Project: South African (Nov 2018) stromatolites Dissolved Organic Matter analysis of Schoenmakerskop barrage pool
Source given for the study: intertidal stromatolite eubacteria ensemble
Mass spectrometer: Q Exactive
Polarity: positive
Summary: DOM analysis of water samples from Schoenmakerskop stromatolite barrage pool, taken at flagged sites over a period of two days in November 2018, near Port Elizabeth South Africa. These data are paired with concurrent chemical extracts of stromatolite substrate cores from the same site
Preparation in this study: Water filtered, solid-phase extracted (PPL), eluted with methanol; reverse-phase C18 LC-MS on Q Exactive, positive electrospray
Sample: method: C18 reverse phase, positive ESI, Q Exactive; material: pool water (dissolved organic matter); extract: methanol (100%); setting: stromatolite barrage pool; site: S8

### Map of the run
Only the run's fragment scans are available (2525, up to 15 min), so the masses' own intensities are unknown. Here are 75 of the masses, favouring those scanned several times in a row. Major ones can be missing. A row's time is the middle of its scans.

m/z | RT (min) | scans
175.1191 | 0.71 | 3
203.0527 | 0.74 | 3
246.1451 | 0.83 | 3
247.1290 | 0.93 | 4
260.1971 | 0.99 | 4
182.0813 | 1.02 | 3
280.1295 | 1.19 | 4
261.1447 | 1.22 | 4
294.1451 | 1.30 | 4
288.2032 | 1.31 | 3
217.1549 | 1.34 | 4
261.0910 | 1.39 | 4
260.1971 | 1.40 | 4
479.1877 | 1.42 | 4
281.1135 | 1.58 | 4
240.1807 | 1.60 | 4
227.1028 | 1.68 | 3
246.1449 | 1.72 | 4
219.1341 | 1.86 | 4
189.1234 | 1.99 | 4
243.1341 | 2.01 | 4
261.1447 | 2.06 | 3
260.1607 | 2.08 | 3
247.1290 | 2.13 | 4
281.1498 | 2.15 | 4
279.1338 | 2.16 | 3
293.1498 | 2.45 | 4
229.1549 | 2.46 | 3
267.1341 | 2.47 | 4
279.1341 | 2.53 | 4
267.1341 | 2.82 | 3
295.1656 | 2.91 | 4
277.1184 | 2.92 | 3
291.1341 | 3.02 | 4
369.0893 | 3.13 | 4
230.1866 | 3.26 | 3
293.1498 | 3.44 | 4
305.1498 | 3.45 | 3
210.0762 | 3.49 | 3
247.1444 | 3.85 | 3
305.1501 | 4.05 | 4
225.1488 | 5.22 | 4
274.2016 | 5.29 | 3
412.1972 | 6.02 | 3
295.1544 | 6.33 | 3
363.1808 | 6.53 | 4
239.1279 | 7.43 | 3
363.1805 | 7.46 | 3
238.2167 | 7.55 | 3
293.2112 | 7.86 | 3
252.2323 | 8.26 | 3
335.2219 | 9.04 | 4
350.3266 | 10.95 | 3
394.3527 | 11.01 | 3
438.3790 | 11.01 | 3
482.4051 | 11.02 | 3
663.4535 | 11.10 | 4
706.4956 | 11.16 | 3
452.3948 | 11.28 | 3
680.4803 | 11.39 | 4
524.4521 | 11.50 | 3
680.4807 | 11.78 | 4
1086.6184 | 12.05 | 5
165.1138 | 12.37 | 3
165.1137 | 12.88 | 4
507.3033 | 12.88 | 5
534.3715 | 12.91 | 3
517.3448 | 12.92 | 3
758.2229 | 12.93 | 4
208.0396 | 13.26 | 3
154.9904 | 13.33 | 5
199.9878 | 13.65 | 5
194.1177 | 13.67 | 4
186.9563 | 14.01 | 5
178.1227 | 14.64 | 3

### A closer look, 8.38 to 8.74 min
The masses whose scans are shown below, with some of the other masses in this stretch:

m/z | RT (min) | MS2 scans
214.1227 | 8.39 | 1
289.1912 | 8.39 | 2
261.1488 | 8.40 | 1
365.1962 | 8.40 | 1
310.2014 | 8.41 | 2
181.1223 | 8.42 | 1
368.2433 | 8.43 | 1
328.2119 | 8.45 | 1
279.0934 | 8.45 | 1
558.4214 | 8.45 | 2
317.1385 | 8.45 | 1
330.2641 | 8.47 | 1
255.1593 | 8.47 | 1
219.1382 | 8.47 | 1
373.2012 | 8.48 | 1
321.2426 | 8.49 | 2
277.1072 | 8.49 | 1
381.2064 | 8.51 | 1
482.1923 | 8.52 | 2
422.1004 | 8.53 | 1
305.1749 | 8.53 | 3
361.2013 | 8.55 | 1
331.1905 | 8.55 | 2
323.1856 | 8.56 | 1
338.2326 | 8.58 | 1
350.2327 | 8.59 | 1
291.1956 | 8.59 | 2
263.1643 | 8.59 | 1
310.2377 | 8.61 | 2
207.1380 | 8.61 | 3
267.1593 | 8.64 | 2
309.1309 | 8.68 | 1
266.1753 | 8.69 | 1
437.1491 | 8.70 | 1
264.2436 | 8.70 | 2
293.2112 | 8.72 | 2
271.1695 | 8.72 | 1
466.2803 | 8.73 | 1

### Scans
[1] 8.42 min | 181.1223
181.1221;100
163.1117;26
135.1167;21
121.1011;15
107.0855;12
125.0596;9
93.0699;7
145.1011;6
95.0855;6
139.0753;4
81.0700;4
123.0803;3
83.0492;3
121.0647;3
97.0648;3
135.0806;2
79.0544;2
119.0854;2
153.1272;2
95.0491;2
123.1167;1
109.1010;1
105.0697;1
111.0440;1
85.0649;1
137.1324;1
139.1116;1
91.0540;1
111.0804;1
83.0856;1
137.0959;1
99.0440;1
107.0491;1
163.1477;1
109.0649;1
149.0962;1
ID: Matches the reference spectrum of Dihydroactinidiolide. Formula C11H16O2, ion [M+H]+, structure CC1(C)CCCC2(C)OC(=O)C=C12.
Peak assignments: 181.1221: precursor; 163.1117: C11H15O+ (loss of H2O); 153.1272: C10H17O+ (loss of CO); 145.1011: C11H13+ (loss of 2 H2O); 139.0753: C8H11O2+ (loss of C3H6); 137.1324: C10H17+ (loss of CO2); 135.1167: C10H15+ (loss of CH2O2); 125.0596: C7H9O2+ (loss of C4H8); 123.0803: C8H11O+ (loss of C3H6O); 121.0647: C8H9O+ (loss of C3H8O); 119.0854: C9H11+ (loss of C2H6O2); 111.0440: C6H7O2+ (loss of C5H10); 109.1010: C8H13+ (loss of C3H4O2); 107.0855: C8H11+ (loss of C3H6O2); 107.0491: C7H7O+ (loss of C4H10O); 105.0697: C8H9+ (loss of C3H8O2); 97.0648: C6H9O+ (loss of C5H8O); 95.0855: C7H11+ (loss of C4H6O2); 93.0699: C7H9+ (loss of C4H8O2); 91.0540: C7H7+ (loss of C4H10O2); 83.0856: C6H11+ (loss of C5H6O2); 81.0700: C6H9+; 79.0544: C6H7+

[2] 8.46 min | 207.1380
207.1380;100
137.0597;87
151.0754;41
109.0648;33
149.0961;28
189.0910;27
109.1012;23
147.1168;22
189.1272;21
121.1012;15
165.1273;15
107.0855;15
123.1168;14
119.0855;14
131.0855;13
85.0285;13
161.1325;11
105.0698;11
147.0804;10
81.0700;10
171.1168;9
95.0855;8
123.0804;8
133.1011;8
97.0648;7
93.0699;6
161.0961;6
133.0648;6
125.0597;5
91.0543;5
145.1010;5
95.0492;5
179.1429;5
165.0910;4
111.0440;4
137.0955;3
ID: Ion formula C13H19O2+; adduct and structure open. Confidence 1.00.
Peak assignments: 207.1380: precursor; 189.1272: C13H17O+ (loss of H2O); 179.1429: C12H19O+ (loss of CO); 171.1168: C13H15+ (loss of 2 H2O); 165.1273: C11H17O+ (loss of C2H2O); 165.0910: C10H13O2+ (loss of C3H6); 161.1325: C12H17+ (loss of CH2O2); 161.0961: C11H13O+ (loss of C2H6O); 151.0754: C9H11O2+ (loss of C4H8); 149.0961: C10H13O+ (loss of C3H6O); 147.1168: C11H15+ (loss of C2H4O2); 147.0804: C10H11O+ (loss of C3H8O); 145.1010: C11H13+ (loss of C2H6O2); 137.0597: C8H9O2+ (loss of C5H10); 133.0648: C9H9O+ (loss of C4H10O); 131.0855: C10H11+ (loss of C3H8O2); 125.0597: C7H9O2+ (loss of C6H10); 123.1168: C9H15+ (loss of C4H4O2); 123.0804: C8H11O+ (loss of C5H8O); 119.0855: C9H11+ (loss of C4H8O2); 111.0440: C6H7O2+ (loss of C7H12); 109.1012: C8H13+ (loss of C5H6O2); 109.0648: C7H9O+ (loss of C6H10O); 107.0855: C8H11+; 105.0698: C8H9+; 97.0648: C6H9O+; 95.0855: C7H11+; 95.0492: C6H7O+; 93.0699: C7H9+; 91.0543: C7H7+; 85.0285: C4H5O2+; 81.0700: C6H9+

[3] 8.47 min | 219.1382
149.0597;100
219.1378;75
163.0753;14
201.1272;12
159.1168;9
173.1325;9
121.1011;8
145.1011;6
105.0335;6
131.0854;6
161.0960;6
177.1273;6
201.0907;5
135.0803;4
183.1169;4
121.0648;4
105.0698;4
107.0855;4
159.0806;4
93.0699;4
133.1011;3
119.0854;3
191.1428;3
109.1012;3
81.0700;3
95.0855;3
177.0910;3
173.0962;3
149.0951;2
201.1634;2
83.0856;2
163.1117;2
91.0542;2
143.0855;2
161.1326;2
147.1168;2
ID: Ion formula C14H19O2+; adduct and structure open. Confidence 1.00.
Peak assignments: 219.1378: precursor; 201.1272: C14H17O+ (loss of H2O); 183.1169: C14H15+ (loss of 2 H2O); 177.1273: C12H17O+ (loss of C2H2O); 173.1325: C13H17+ (loss of CH2O2); 163.0753: C10H11O2+ (loss of C4H8); 161.0960: C11H13O+ (loss of C3H6O); 159.1168: C12H15+ (loss of C2H4O2); 149.0597: C9H9O2+ (loss of C5H10); 145.1011: C11H13+ (loss of C3H6O2); 135.0803: C9H11O+ (loss of C5H8O); 131.0854: C10H11+ (loss of C4H8O2); 121.0648: C8H9O+ (loss of C6H10O); 105.0698: C8H9+; 105.0335: C7H5O+

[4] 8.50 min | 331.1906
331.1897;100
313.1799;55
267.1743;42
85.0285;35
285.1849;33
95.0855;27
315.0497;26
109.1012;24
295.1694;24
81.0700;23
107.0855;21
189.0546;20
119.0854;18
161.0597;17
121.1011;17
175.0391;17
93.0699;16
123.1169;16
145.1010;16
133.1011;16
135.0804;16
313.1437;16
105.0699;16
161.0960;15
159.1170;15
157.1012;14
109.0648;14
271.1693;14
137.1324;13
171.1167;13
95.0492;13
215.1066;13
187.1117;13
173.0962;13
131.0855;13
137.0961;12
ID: Ion formula C20H27O4+; adduct and structure open. Confidence 0.99.
Peak assignments: 331.1897: precursor; 313.1799: C20H25O3+ (loss of H2O); 295.1694: C20H23O2+ (loss of 2 H2O); 285.1849: C19H25O2+ (loss of CH2O2); 271.1693: C18H23O2+ (loss of C2H4O2); 267.1743: C19H23O+ (loss of CH2O2 + H2O); 215.1066: C14H15O2+; 189.0546: C11H9O3+; 187.1117: C13H15O+; 175.0391: C10H7O3+; 173.0962: C12H13O+; 171.1167: C13H15+; 161.0960: C11H13O+; 161.0597: C10H9O2+; 159.1170: C12H15+; 157.1012: C12H13+; 145.1010: C11H13+; 137.1324: C10H17+; 137.0961: C9H13O+; 135.0804: C9H11O+; 131.0855: C10H11+; 123.1169: C9H15+; 119.0854: C9H11+; 109.1012: C8H13+; 109.0648: C7H9O+; 107.0855: C8H11+; 105.0699: C8H9+; 95.0855: C7H11+; 95.0492: C6H7O+; 93.0699: C7H9+; 85.0285: C4H5O2+; 81.0700: C6H9+

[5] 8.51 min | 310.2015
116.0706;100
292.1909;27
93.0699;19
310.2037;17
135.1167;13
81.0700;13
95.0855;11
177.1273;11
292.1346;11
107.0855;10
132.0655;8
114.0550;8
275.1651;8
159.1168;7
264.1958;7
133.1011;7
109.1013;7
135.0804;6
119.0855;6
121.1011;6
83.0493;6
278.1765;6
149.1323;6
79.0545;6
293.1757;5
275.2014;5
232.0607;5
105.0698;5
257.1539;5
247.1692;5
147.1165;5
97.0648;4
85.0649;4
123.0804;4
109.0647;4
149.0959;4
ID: Ion formula C17H28NO4+; adduct and structure open. Confidence 1.00.
Peak assignments: 310.2037: precursor; 292.1909: C17H26NO3+ (loss of H2O); 264.1958: C16H26NO2+ (loss of CH2O2); 257.1539: C17H21O2+ (loss of 2 H2O + NH3); 247.1692: C16H23O2+ (loss of CH5NO2); 177.1273: C12H17O+; 159.1168: C12H15+; 149.1323: C11H17+; 147.1165: C11H15+; 135.1167: C10H15+; 135.0804: C9H11O+; 132.0655: C5H10NO3+; 123.0804: C8H11O+; 119.0855: C9H11+; 116.0706: C5H10NO2+; 114.0550: C5H8NO2+; 109.1013: C8H13+; 107.0855: C8H11+; 105.0698: C8H9+; 97.0648: C6H9O+; 95.0855: C7H11+; 93.0699: C7H9+; 85.0649: C5H9O+; 83.0493: C5H7O+; 81.0700: C6H9+; 79.0545: C6H7+

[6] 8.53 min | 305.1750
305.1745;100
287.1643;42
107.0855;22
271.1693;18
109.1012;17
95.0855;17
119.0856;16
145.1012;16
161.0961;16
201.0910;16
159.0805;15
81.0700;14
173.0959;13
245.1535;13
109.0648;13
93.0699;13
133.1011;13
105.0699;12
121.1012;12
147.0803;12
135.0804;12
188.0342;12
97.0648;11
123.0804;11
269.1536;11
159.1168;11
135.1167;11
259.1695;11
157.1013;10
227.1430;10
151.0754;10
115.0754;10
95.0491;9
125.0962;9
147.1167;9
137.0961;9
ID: Ion formula C18H25O4+; adduct and structure open. Confidence 0.99.
Peak assignments: 305.1745: precursor; 287.1643: C18H23O3+ (loss of H2O); 269.1536: C18H21O2+ (loss of 2 H2O); 259.1695: C17H23O2+ (loss of CH2O2); 245.1535: C16H21O2+ (loss of C2H4O2); 227.1430: C16H19O+ (loss of C2H6O3); 201.0910: C13H13O2+; 173.0959: C12H13O+; 161.0961: C11H13O+; 159.1168: C12H15+; 159.0805: C11H11O+; 157.1013: C12H13+; 151.0754: C9H11O2+; 147.1167: C11H15+; 147.0803: C10H11O+; 145.1012: C11H13+; 137.0961: C9H13O+; 135.1167: C10H15+; 135.0804: C9H11O+; 125.0962: C8H13O+; 123.0804: C8H11O+; 119.0856: C9H11+; 115.0754: C6H11O2+; 109.1012: C8H13+; 109.0648: C7H9O+; 107.0855: C8H11+; 105.0699: C8H9+; 97.0648: C6H9O+; 95.0855: C7H11+; 95.0491: C6H7O+; 93.0699: C7H9+; 81.0700: C6H9+

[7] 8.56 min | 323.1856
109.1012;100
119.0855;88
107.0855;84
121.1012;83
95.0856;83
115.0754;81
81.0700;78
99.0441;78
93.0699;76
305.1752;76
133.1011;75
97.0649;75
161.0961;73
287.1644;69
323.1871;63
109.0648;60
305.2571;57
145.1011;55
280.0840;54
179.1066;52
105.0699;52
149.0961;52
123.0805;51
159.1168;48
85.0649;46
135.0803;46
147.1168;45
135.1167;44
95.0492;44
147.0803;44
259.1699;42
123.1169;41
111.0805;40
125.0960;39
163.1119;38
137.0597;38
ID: Best ion formula, uncertain: C18H27O5+. Confidence 0.65.
Peak assignments: 323.1871: precursor; 305.1752: C18H25O4+ (loss of H2O); 287.1644: C18H23O3+ (loss of 2 H2O); 259.1699: C17H23O2+ (loss of CH2O2 + H2O); 179.1066: C11H15O2+; 163.1119: C11H15O+; 161.0961: C11H13O+; 159.1168: C12H15+; 149.0961: C10H13O+; 147.1168: C11H15+; 147.0803: C10H11O+; 145.1011: C11H13+; 137.0597: C8H9O2+; 135.1167: C10H15+; 135.0803: C9H11O+; 125.0960: C8H13O+; 123.1169: C9H15+; 123.0805: C8H11O+; 119.0855: C9H11+; 115.0754: C6H11O2+; 111.0805: C7H11O+; 109.1012: C8H13+; 109.0648: C7H9O+; 107.0855: C8H11+; 105.0699: C8H9+; 99.0441: C5H7O2+; 97.0649: C6H9O+; 95.0856: C7H11+; 95.0492: C6H7O+; 93.0699: C7H9+; 85.0649: C5H9O+; 81.0700: C6H9+

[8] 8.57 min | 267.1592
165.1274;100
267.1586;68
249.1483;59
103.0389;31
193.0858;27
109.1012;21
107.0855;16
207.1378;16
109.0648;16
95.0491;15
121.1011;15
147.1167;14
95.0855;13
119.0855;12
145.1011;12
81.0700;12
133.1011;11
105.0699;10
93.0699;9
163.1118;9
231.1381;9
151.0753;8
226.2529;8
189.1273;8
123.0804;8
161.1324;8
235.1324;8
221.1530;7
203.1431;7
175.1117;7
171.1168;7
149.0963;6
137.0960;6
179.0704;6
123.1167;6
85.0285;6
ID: Ion formula C15H23O4+; adduct and structure open. Confidence 1.00.
Peak assignments: 267.1586: precursor; 249.1483: C15H21O3+ (loss of H2O); 235.1324: C14H19O3+ (loss of CH4O); 231.1381: C15H19O2+ (loss of 2 H2O); 221.1530: C14H21O2+ (loss of CH2O2); 207.1378: C13H19O2+ (loss of C2H4O2); 203.1431: C14H19O+ (loss of CH2O2 + H2O); 193.0858: C11H13O3+ (loss of C4H10O); 189.1273: C13H17O+ (loss of C2H6O3); 179.0704: C10H11O3+ (loss of C5H12O); 175.1117: C12H15O+ (loss of C3H8O3); 171.1168: C13H15+; 165.1274: C11H17O+; 163.1118: C11H15O+; 161.1324: C12H17+; 151.0753: C9H11O2+; 149.0963: C10H13O+; 147.1167: C11H15+; 145.1011: C11H13+; 137.0960: C9H13O+; 123.1167: C9H15+; 123.0804: C8H11O+; 119.0855: C9H11+; 109.1012: C8H13+; 109.0648: C7H9O+; 107.0855: C8H11+; 105.0699: C8H9+; 103.0389: C4H7O3+; 95.0855: C7H11+; 95.0491: C6H7O+; 93.0699: C7H9+; 85.0285: C4H5O2+; 81.0700: C6H9+

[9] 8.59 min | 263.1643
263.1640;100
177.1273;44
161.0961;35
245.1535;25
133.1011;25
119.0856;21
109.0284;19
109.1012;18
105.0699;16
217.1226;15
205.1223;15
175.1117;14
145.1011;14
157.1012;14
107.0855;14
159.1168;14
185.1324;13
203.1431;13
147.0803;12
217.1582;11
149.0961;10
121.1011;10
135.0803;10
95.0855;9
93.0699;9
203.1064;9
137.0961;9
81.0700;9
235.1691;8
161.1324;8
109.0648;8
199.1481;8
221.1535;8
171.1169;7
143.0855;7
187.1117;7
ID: Level 3: related to the [M+H-2H2O]+ ion of Dihydroartemisinin, CC1CCC2C(C)C(O)OC3OC4(C)CCC1C32OO4, with +CH2 (+14.0157 Da). Ion formula C16H23O3+. The scaffold is a hypothesis.
Peak assignments: 263.1640: precursor; 245.1535: C16H21O2+ (loss of H2O); 235.1691: C15H23O2+ (loss of CO); 221.1535: C14H21O2+ (loss of C2H2O); 217.1582: C15H21O+ (loss of CH2O2); 205.1223: C13H17O2+ (loss of C3H6O); 203.1431: C14H19O+ (loss of C2H4O2); 199.1481: C15H19+ (loss of CH2O2 + H2O); 187.1117: C13H15O+ (loss of C3H8O2); 185.1324: C14H17+ (loss of C2H6O3); 177.1273: C12H17O+ (loss of C4H6O2); 175.1117: C12H15O+ (loss of C4H8O2); 171.1169: C13H15+ (loss of C3H8O3); 161.1324: C12H17+; 161.0961: C11H13O+; 159.1168: C12H15+; 157.1012: C12H13+; 149.0961: C10H13O+; 147.0803: C10H11O+; 145.1011: C11H13+; 143.0855: C11H11+; 137.0961: C9H13O+; 135.0803: C9H11O+; 119.0856: C9H11+; 109.1012: C8H13+; 109.0648: C7H9O+; 107.0855: C8H11+; 105.0699: C8H9+; 95.0855: C7H11+; 93.0699: C7H9+; 81.0700: C6H9+

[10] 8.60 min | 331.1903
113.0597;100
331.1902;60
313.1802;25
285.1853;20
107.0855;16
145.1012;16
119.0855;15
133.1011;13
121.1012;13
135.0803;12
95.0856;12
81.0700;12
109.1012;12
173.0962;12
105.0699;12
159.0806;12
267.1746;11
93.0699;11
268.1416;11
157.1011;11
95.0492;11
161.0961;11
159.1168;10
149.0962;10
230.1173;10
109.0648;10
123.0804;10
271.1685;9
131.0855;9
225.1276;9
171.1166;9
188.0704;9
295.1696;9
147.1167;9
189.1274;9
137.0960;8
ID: Ion formula C20H27O4+; adduct and structure open. Confidence 1.00.
Peak assignments: 331.1902: precursor; 313.1802: C20H25O3+ (loss of H2O); 295.1696: C20H23O2+ (loss of 2 H2O); 285.1853: C19H25O2+ (loss of CH2O2); 271.1685: C18H23O2+ (loss of C2H4O2); 267.1746: C19H23O+ (loss of CH2O2 + H2O); 225.1276: C16H17O+; 189.1274: C13H17O+; 173.0962: C12H13O+; 171.1166: C13H15+; 161.0961: C11H13O+; 159.1168: C12H15+; 159.0806: C11H11O+; 157.1011: C12H13+; 149.0962: C10H13O+; 147.1167: C11H15+; 145.1012: C11H13+; 137.0960: C9H13O+; 135.0803: C9H11O+; 131.0855: C10H11+; 123.0804: C8H11O+; 119.0855: C9H11+; 113.0597: C6H9O2+; 109.1012: C8H13+; 109.0648: C7H9O+; 107.0855: C8H11+; 105.0699: C8H9+; 95.0856: C7H11+; 95.0492: C6H7O+; 93.0699: C7H9+; 81.0700: C6H9+

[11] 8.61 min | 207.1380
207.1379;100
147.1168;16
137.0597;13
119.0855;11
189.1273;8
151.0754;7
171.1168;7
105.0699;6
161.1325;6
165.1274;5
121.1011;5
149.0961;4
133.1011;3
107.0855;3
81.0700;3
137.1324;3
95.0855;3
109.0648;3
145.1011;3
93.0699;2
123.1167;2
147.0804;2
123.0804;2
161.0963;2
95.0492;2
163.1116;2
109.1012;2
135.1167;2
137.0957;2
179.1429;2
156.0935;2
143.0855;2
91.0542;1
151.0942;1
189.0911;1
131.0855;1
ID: Ion formula C13H19O2+; adduct and structure open. Confidence 1.00.
Peak assignments: 207.1379: precursor; 189.1273: C13H17O+ (loss of H2O); 179.1429: C12H19O+ (loss of CO); 171.1168: C13H15+ (loss of 2 H2O); 165.1274: C11H17O+ (loss of C2H2O); 163.1116: C11H15O+ (loss of C2H4O); 161.1325: C12H17+ (loss of CH2O2); 161.0963: C11H13O+ (loss of C2H6O); 151.0754: C9H11O2+ (loss of C4H8); 149.0961: C10H13O+ (loss of C3H6O); 147.1168: C11H15+ (loss of C2H4O2); 147.0804: C10H11O+ (loss of C3H8O); 145.1011: C11H13+ (loss of C2H6O2); 143.0855: C11H11+; 137.1324: C10H17+ (loss of C3H2O2); 137.0957: C9H13O+ (loss of C4H6O); 137.0597: C8H9O2+ (loss of C5H10); 135.1167: C10H15+ (loss of C3H4O2); 131.0855: C10H11+ (loss of C3H8O2); 123.1167: C9H15+ (loss of C4H4O2); 123.0804: C8H11O+ (loss of C5H8O); 119.0855: C9H11+ (loss of C4H8O2); 109.1012: C8H13+ (loss of C5H6O2); 109.0648: C7H9O+ (loss of C6H10O); 107.0855: C8H11+; 105.0699: C8H9+; 95.0855: C7H11+; 95.0492: C6H7O+; 93.0699: C7H9+; 91.0542: C7H7+; 81.0700: C6H9+

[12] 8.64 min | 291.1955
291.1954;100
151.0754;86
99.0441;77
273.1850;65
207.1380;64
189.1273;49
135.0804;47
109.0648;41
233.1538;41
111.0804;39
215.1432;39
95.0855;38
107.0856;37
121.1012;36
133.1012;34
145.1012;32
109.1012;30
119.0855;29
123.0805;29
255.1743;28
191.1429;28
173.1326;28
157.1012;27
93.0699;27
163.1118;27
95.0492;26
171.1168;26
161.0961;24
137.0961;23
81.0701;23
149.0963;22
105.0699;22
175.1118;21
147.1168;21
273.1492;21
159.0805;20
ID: Ion formula C18H27O3+; adduct and structure open. Confidence 0.99.
Peak assignments: 291.1954: precursor; 273.1850: C18H25O2+ (loss of H2O); 255.1743: C18H23O+ (loss of 2 H2O); 233.1538: C15H21O2+ (loss of C3H6O); 215.1432: C15H19O+ (loss of C3H8O2); 207.1380: C13H19O2+ (loss of C5H8O); 191.1429: C13H19O+; 189.1273: C13H17O+; 175.1118: C12H15O+; 173.1326: C13H17+; 171.1168: C13H15+; 163.1118: C11H15O+; 161.0961: C11H13O+; 159.0805: C11H11O+; 157.1012: C12H13+; 151.0754: C9H11O2+; 149.0963: C10H13O+; 147.1168: C11H15+; 145.1012: C11H13+; 137.0961: C9H13O+; 135.0804: C9H11O+; 123.0805: C8H11O+; 119.0855: C9H11+; 111.0804: C7H11O+; 109.1012: C8H13+; 109.0648: C7H9O+; 107.0856: C8H11+; 105.0699: C8H9+; 99.0441: C5H7O2+; 95.0855: C7H11+; 95.0492: C6H7O+; 93.0699: C7H9+; 81.0701: C6H9+

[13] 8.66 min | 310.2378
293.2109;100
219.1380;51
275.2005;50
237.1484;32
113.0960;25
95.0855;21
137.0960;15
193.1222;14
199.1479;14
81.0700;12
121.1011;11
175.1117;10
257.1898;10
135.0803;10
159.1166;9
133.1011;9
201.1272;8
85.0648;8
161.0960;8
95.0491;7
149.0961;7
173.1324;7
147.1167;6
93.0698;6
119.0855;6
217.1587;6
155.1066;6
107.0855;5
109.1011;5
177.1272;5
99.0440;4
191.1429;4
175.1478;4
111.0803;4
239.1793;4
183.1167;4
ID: Ion C18H32NO3+, likely [M+NH4]+ of C18H28O3; structure open. Confidence 0.88.
Peak assignments: 293.2109: C18H29O3+ (loss of NH3); 275.2005: C18H27O2+ (loss of H2O + NH3); 257.1898: C18H25O+ (loss of 2 H2O + NH3); 237.1484: C14H21O3+ (loss of C4H11N); 217.1587: C15H21O+; 199.1479: C15H19+; 193.1222: C12H17O2+; 191.1429: C13H19O+; 177.1272: C12H17O+; 161.0960: C11H13O+; 159.1166: C12H15+; 155.1066: C9H15O2+; 149.0961: C10H13O+; 147.1167: C11H15+; 137.0960: C9H13O+; 135.0803: C9H11O+; 119.0855: C9H11+; 113.0960: C7H13O+; 109.1011: C8H13+; 107.0855: C8H11+; 99.0440: C5H7O2+; 95.0855: C7H11+; 95.0491: C6H7O+; 93.0698: C7H9+; 85.0648: C5H9O+; 81.0700: C6H9+

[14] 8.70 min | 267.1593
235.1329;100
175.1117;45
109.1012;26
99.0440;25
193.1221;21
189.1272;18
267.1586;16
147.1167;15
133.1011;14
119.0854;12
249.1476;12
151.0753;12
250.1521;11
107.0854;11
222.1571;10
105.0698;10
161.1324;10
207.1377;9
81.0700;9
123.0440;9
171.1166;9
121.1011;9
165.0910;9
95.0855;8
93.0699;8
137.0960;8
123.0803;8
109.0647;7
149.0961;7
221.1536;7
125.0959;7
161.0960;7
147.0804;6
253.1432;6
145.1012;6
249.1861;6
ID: Ion C15H23O4+, likely [M+H]+ of C15H22O4; structure open. Confidence 0.90.
Peak assignments: 267.1586: precursor; 253.1432: C14H21O4+ (loss of CH2); 249.1476: C15H21O3+ (loss of H2O); 235.1329: C14H19O3+ (loss of CH4O); 221.1536: C14H21O2+ (loss of CH2O2); 207.1377: C13H19O2+ (loss of C2H4O2); 193.1221: C12H17O2+ (loss of C3H6O2); 189.1272: C13H17O+ (loss of C2H6O3); 175.1117: C12H15O+ (loss of C3H8O3); 171.1166: C13H15+; 165.0910: C10H13O2+; 161.1324: C12H17+; 161.0960: C11H13O+; 151.0753: C9H11O2+; 149.0961: C10H13O+; 147.1167: C11H15+; 147.0804: C10H11O+; 145.1012: C11H13+; 137.0960: C9H13O+; 125.0959: C8H13O+; 123.0803: C8H11O+; 123.0440: C7H7O2+; 119.0854: C9H11+; 109.1012: C8H13+; 109.0647: C7H9O+; 107.0854: C8H11+; 105.0698: C8H9+; 99.0440: C5H7O2+; 95.0855: C7H11+; 93.0699: C7H9+; 81.0700: C6H9+

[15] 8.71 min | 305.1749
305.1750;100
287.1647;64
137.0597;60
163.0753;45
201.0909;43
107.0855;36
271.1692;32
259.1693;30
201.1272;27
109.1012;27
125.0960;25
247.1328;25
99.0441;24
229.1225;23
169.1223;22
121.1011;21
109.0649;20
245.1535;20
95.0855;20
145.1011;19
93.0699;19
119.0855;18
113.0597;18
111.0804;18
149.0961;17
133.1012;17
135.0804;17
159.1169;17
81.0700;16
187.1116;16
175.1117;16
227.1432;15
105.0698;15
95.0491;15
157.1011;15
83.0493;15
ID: Ion formula C18H25O4+; adduct and structure open. Confidence 0.99.
Peak assignments: 305.1750: precursor; 287.1647: C18H23O3+ (loss of H2O); 259.1693: C17H23O2+ (loss of CH2O2); 247.1328: C15H19O3+ (loss of C3H6O); 245.1535: C16H21O2+ (loss of C2H4O2); 229.1225: C15H17O2+ (loss of C3H8O2); 227.1432: C16H19O+ (loss of C2H6O3); 201.1272: C14H17O+; 201.0909: C13H13O2+; 187.1116: C13H15O+; 175.1117: C12H15O+; 169.1223: C10H17O2+; 163.0753: C10H11O2+; 159.1169: C12H15+; 157.1011: C12H13+; 149.0961: C10H13O+; 145.1011: C11H13+; 137.0597: C8H9O2+; 135.0804: C9H11O+; 125.0960: C8H13O+; 119.0855: C9H11+; 113.0597: C6H9O2+; 111.0804: C7H11O+; 109.1012: C8H13+; 109.0649: C7H9O+; 107.0855: C8H11+; 105.0698: C8H9+; 99.0441: C5H7O2+; 95.0855: C7H11+; 95.0491: C6H7O+; 93.0699: C7H9+; 83.0493: C5H7O+; 81.0700: C6H9+

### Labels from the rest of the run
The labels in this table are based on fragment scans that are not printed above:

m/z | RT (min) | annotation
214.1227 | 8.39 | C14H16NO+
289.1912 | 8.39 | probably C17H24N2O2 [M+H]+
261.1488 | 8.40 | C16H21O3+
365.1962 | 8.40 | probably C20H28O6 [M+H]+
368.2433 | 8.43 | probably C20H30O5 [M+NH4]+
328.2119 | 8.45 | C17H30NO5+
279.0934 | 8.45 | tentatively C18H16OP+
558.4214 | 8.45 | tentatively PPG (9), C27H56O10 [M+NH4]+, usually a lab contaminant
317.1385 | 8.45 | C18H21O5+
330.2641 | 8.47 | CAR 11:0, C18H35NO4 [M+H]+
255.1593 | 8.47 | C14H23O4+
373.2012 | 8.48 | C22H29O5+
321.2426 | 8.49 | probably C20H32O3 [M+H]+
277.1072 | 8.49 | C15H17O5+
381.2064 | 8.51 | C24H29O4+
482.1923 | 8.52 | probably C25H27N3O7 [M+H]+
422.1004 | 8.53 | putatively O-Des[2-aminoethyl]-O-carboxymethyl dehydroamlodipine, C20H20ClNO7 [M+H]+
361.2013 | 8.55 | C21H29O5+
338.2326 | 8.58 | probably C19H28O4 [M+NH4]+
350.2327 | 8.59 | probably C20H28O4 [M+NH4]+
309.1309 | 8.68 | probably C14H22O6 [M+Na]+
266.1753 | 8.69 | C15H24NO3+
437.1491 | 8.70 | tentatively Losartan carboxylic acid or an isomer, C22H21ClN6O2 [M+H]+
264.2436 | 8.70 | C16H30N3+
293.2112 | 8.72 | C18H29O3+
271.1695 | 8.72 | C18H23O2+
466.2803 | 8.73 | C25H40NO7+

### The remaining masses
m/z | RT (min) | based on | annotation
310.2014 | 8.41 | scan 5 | C17H28NO4+
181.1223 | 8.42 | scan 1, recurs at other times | putatively Dihydroactinidiolide, C11H16O2 [M+H]+ (perhaps background, or a peak's tail)
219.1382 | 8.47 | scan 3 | C14H19O2+
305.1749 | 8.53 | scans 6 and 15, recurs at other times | C18H25O4+ (perhaps background, or a peak's tail)
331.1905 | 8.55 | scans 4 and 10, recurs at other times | C20H27O4+ (perhaps background, or a peak's tail)
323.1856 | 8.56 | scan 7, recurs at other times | tentatively C18H27O5+ (perhaps background, or a peak's tail)
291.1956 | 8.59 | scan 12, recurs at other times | C18H27O3+ (perhaps background, or a peak's tail)
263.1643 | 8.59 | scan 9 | C16H23O3+
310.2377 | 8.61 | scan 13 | probably C18H28O3 [M+NH4]+
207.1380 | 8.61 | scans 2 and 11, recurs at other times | C13H19O2+ (perhaps background, or a peak's tail)
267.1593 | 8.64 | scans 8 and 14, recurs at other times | probably C15H22O4 [M+H]+ (perhaps background, or a peak's tail)